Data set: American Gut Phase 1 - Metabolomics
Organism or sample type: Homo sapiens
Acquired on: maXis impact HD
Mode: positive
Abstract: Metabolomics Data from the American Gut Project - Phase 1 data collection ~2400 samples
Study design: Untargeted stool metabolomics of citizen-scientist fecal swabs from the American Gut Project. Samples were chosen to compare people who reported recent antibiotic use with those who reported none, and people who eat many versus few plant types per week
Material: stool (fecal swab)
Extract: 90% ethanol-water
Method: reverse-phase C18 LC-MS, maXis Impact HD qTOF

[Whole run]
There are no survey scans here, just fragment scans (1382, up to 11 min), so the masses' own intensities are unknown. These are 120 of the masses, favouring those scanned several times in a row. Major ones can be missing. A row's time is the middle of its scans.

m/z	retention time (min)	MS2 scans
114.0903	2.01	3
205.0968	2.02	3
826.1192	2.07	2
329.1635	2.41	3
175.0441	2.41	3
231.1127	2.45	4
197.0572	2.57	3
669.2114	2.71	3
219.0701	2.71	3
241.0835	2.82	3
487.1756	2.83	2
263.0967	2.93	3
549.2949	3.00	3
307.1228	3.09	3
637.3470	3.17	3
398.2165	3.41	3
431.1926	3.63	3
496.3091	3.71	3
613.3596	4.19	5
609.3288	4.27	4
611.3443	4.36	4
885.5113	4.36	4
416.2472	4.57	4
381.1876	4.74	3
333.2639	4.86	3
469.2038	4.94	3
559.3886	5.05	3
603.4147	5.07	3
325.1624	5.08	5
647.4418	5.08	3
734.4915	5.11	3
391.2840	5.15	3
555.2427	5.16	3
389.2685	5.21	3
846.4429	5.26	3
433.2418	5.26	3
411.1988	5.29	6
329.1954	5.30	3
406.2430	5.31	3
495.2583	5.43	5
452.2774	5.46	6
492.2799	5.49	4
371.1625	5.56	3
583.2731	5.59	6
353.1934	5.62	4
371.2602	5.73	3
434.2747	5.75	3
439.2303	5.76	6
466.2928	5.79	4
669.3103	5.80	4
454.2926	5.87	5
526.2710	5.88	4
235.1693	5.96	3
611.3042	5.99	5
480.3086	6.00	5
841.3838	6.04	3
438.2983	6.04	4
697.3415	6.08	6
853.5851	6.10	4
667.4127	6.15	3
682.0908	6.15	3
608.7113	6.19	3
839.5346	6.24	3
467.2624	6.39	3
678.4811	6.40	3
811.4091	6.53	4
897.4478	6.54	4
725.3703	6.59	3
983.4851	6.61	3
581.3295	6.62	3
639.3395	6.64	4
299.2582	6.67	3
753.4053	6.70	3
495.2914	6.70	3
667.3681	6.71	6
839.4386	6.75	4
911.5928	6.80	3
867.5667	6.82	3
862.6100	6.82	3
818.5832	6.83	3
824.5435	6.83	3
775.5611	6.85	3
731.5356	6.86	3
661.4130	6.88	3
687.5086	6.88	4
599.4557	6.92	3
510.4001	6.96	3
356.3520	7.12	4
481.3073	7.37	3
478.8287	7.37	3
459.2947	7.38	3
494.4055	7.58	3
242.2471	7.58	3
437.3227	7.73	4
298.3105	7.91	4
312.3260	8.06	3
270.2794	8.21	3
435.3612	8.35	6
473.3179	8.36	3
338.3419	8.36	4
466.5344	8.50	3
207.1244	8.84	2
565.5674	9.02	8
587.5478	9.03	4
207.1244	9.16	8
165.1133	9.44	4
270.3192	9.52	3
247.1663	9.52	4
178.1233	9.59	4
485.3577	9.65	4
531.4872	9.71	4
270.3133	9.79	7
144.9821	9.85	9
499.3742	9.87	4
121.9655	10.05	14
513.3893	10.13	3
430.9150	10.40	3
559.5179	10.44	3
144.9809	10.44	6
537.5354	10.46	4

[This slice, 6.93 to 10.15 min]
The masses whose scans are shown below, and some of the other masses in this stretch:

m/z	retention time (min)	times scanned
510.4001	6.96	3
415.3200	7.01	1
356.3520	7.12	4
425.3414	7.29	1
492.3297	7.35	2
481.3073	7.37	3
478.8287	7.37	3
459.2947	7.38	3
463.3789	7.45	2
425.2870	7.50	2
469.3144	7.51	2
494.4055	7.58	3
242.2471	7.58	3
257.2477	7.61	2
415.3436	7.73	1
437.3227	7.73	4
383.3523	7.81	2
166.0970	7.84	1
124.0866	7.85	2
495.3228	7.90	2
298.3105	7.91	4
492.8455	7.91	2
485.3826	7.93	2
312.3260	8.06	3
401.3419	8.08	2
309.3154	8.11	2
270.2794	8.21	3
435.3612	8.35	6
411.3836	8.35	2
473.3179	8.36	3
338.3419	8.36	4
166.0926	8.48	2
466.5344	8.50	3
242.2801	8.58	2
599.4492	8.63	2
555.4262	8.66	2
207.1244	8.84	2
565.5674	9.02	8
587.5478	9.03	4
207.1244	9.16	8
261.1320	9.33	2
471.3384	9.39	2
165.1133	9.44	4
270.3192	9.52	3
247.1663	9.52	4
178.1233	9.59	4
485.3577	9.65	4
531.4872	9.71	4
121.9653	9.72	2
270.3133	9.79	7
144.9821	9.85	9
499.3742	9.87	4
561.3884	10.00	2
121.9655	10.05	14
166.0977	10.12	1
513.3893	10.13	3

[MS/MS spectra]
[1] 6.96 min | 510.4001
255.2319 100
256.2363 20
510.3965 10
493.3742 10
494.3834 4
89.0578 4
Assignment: [M+NH4]+ of C26H52O8; a weak lead is CCCCCCCCCCCCCC(=O)OCCOCCOCCOCCOCCOCCO or something close to it. Likely class: Fatty Acyls.

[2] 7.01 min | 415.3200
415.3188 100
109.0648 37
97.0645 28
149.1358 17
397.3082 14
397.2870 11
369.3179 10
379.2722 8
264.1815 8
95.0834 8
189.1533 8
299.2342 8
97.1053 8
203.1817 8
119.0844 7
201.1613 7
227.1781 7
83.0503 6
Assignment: Neutral losses: H2O to 397.3082. Assigned product ions: 397.3082 C27H41O2+, 227.1781 C17H23+, 119.0844 C9H11+, 109.0648 C7H9O+, 97.0645 C6H9O+. Ion C27H43O3+, likely [M+H]+ of C27H42O3; structure open.

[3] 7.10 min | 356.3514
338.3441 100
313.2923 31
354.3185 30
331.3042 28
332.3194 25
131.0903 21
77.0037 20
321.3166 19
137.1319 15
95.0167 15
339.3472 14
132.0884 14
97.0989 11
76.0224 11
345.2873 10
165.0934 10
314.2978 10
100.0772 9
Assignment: Assigned ions: 321.3166 C22H41O+, 137.1319 C10H17+. Composition C22H46NO2+; not identified further. Much of the strong signal is not assigned to this ion.

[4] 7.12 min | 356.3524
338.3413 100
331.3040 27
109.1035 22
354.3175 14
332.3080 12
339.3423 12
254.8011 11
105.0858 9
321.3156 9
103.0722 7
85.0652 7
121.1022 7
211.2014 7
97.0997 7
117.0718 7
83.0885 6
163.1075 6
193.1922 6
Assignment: Neutral losses: H2O to 338.3413. Assigned product ions: 338.3413 C22H44NO+, 321.3156 C22H41O+, 85.0652 C5H9O+. Ion C22H46NO2+, likely [M+H]+ of C22H45NO2; structure open.

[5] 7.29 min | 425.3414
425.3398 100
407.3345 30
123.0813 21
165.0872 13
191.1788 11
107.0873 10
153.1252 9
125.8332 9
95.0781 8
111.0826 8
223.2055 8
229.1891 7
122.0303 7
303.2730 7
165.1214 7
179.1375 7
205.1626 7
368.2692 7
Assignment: Fragment formulas: 223.2055 C15H27O+, 191.1788 C14H23+. Ion formula probably C29H45O2+.

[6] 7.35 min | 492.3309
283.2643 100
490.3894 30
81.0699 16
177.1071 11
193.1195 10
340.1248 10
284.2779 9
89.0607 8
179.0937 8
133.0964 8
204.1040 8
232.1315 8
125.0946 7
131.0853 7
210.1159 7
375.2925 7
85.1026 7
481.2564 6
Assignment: Peaks explained: 283.2643 C18H35O2+, 232.1315 C14H18NO2+, 131.0853 C10H11+, 81.0699 C6H9+. Ion formula probably C28H46NO6+.

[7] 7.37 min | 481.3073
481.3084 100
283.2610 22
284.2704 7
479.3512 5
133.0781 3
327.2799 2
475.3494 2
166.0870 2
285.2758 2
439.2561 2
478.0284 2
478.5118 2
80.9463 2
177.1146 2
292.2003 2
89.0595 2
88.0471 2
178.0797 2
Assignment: Small ions: 89.0595 C4H9O2+.

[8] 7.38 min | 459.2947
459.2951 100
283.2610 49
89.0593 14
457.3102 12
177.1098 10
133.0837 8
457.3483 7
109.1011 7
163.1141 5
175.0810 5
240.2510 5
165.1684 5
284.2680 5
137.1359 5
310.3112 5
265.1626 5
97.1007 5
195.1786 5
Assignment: Neutral losses: C6H8O6 to 283.2610. Ion formula probably C24H43O8+.

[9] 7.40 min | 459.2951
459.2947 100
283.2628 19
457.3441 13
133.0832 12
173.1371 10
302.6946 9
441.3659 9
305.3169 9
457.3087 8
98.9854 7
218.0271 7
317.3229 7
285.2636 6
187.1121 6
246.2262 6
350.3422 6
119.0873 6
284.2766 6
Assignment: Neutral losses: C6H8O6 to 283.2628. Ion formula probably C24H43O8+. This scan alone may not settle the call.

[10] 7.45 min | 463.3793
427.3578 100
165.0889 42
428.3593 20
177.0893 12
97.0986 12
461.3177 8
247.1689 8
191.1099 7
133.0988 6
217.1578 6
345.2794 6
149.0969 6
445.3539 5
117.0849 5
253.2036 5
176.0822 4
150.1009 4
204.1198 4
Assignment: Neutral losses: 2 H2O to 427.3578. Fragments: 427.3578 C29H47O2+, 345.2794 C23H37O2+, 247.1689 C16H23O2+, 217.1578 C15H21O+. Ion formula probably C29H51O4+.

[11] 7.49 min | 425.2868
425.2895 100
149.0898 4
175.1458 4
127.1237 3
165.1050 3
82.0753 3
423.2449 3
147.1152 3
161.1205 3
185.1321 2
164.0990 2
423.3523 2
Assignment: Ion formula probably C22H42NaO6+. This scan alone may not settle the call.

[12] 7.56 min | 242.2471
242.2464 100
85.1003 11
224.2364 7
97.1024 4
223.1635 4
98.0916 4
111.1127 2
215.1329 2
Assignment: Neutral losses: H2O to 224.2364. Peaks explained: 224.2364 C15H30N+, 85.1003 C6H13+. Ion C15H32NO+, likely [M+H]+ of C15H31NO; structure open.

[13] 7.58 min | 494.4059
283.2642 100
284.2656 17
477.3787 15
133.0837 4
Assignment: Neutral losses: NH3 to 477.3787. Composition C26H56NO7+; not identified further. Much of the strong signal is not assigned to this ion.

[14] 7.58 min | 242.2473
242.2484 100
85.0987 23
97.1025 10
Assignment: Ion formula probably C15H32NO+. This scan alone may not settle the call.

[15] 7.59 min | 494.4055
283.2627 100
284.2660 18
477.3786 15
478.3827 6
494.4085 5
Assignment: Neutral losses: NH3 to 477.3786. Composition C26H56NO7+; not identified further. Much of the strong signal is not assigned to this ion.

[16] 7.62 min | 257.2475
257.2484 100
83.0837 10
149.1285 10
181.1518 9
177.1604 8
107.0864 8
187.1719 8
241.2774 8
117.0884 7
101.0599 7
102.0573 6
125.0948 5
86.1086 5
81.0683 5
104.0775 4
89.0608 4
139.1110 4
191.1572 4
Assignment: Assigned product ions: 139.1110 C9H15O+, 101.0599 C5H9O2+. Ion C16H33O2+, likely [M+H]+ of C16H32O2; structure open.

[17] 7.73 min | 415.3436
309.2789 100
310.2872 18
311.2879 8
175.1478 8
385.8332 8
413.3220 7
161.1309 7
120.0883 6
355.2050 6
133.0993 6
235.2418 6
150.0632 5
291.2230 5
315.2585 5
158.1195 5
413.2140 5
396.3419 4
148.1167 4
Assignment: [M+H]+ of C24H46O5; a weak lead is 2-[2-(2-hydroxyethoxy)ethoxy]ethyl (Z)-octadec-9-enoate, CCCCCCCCC=CCCCCCCCC(=O)OCCOCCOCCO or something close to it. Likely class: Fatty Acyls. This scan alone may not settle the call.

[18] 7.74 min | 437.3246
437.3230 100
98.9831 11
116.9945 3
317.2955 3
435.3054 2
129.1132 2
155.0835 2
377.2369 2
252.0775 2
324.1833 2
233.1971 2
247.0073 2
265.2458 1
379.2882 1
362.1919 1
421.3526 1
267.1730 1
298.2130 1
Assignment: Appears at about the same time as scan 17, and together they fit one molecule, C24H46O5, as [M+H]+ there and [M+Na]+ here. That would make the ion C24H46NaO5+.

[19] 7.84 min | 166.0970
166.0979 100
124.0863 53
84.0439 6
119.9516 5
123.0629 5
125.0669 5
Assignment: Fragments: 124.0863 C6H10N3+, 84.0439 C4H6NO+. Ion C8H12N3O+, likely [M+H]+ of C8H11N3O; structure open.
Ranked candidates for C8H11N3O [M+H]+:
  0.07 CC(=O)Nc1cc(C)cc(N)n1 (in silico)
  0.04 CC(=O)Nc1ccc(C)c(N)n1 (in silico)
  0.03 CC(=O)Nc1nc(N)ccc1C (in silico)
  0.86 none of these

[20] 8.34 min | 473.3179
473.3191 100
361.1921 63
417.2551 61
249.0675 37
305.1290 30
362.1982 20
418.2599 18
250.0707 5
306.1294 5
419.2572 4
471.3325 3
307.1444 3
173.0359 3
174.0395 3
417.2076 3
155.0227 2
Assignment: Fragment formulas: 417.2551 C25H38O3P+, 361.1921 C21H30O3P+. Ion C29H46O3P+, likely [M+H]+ of C29H45O3P; structure open. Likely class: Benzene and substituted derivatives.
Ranked candidates for C29H45O3P [M+H]+:
  0.25 CC(C)(C)c1ccc(OP(C)(=O)Oc2ccc(C(C)(C)C)cc2C(C)(C)C)c(C(C)(C)C)c1
  0.14 bis(2,4-ditert-butylphenyl) methyl phosphite, COP(Oc1ccc(C(C)(C)C)cc1C(C)(C)C)Oc1ccc(C(C)(C)C)cc1C(C)(C)C
  0.11 Cc1cc(C(C)(C)C)c(OP(O)Oc2ccc(C(C)(C)C)cc2C(C)(C)C)c(C(C)(C)C)c1
  0.50 none of these

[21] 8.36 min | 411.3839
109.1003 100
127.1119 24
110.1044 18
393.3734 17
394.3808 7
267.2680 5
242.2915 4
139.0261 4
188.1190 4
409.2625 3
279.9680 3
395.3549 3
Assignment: Composition C26H51O3+; not identified further. Likely class: Fatty Acyls.

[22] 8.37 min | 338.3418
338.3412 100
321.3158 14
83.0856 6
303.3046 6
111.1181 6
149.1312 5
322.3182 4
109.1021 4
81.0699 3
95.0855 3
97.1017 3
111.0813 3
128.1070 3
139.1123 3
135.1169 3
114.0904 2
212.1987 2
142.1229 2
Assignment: Ion C22H44NO+, likely [M+H]+ of C22H43NO; structure open. Likely class: Fatty Acyls.

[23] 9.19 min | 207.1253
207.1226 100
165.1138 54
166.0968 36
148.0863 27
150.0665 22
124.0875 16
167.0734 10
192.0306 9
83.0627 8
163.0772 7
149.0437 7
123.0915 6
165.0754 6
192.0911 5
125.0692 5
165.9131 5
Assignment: Peaks explained: 166.0968 C8H12N3O+, 165.1138 C8H13N4+, 148.0863 C8H10N3+. Composition C10H15N4O+; not identified further.

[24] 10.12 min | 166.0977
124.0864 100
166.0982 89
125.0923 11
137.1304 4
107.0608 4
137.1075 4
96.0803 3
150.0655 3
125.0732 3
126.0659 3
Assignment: Ion C8H12N3O+, likely [M+H]+ of C8H11N3O; structure open. Likely class: Organonitrogen compounds.
Ranked candidates for C8H11N3O [M+H]+:
  0.05 N-(4,6-dimethylpyrimidin-2-yl)acetamide, CC(=O)Nc1nc(C)cc(C)n1
  0.05 N-(2,5-dimethylpyrimidin-4-yl)acetamide, CC(=O)Nc1nc(C)ncc1C (in silico)
  0.90 none of these

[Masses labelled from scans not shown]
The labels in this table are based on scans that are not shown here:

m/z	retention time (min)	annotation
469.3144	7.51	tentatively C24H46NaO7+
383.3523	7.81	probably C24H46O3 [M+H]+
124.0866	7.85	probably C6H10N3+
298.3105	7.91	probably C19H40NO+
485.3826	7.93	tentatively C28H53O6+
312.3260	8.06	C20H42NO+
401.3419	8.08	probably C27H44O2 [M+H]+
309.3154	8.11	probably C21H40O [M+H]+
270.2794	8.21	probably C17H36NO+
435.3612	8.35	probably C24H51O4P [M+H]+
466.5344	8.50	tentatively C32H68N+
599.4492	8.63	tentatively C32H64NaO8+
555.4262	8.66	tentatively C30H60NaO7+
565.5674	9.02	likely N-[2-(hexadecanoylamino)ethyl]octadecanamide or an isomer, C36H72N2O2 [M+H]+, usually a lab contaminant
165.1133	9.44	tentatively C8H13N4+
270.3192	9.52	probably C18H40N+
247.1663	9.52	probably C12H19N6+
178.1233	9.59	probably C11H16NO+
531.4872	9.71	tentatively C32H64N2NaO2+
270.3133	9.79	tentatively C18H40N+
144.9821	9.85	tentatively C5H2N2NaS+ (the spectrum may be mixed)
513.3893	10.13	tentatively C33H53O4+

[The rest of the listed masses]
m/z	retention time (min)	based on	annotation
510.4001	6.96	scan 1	tentatively CCCCCCCCCCCCCC(=O)OCCOCCOCCOCCOCCOCCO or an isomer, C26H52O8 [M+NH4]+, usually a lab contaminant
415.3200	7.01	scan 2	probably C27H42O3 [M+H]+
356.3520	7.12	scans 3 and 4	probably C22H45NO2 [M+H]+
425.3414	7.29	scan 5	tentatively C29H45O2+
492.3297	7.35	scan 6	tentatively C28H46NO6+
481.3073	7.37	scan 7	unknown
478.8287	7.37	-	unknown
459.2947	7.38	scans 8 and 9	tentatively C24H43O8+
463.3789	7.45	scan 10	tentatively C29H51O4+
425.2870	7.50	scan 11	tentatively C22H42NaO6+
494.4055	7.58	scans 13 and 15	probably C26H56NO7+ (the spectrum may be mixed)
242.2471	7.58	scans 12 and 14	probably C15H31NO [M+H]+
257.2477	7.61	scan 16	probably C16H32O2 [M+H]+
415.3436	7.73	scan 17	tentatively 2-[2-(2-hydroxyethoxy)ethoxy]ethyl (Z)-octadec-9-enoate or an isomer, C24H46O5 [M+H]+, usually a lab contaminant
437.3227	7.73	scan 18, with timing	probably [M+Na]+ of the molecule that gives 415.3436 (C24H46O5), usually a lab contaminant
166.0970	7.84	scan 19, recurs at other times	probably C8H11N3O [M+H]+ (perhaps background, or a peak's tail)
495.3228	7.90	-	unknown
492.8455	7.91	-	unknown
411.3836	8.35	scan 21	C26H51O3+
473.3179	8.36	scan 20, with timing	probably C29H45O3P [M+H]+, though it may just be [M+K]+ of the molecule that gives 435.3612 (C24H51O4P)
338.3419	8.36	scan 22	probably C22H43NO [M+H]+
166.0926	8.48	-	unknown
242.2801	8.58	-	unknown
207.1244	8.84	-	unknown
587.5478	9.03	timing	probably [M+Na]+ of the molecule that gives 565.5674 (likely N-[2-(hexadecanoylamino)ethyl]octadecanamide or an isomer), usually a lab contaminant
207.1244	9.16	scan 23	C10H15N4O+
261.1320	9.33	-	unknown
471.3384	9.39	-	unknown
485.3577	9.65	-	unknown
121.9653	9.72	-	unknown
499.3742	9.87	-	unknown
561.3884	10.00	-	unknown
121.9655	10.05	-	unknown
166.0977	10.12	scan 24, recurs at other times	probably C8H11N3O [M+H]+ (perhaps background, or a peak's tail)

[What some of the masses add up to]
- At 7.73 min, 2 masses probably come from one molecule, tentatively 2-[2-(2-hydroxyethoxy)ethoxy]ethyl (Z)-octadec-9-enoate or an isomer (C24H46O5), usually a lab contaminant: 415.3436 [M+H]+ and 437.3227 [M+Na]+.
- At 9.02 min, 2 masses probably come from one molecule, likely N-[2-(hexadecanoylamino)ethyl]octadecanamide or an isomer (C36H72N2O2), usually a lab contaminant: 565.5674 [M+H]+ and 587.5478 [M+Na]+.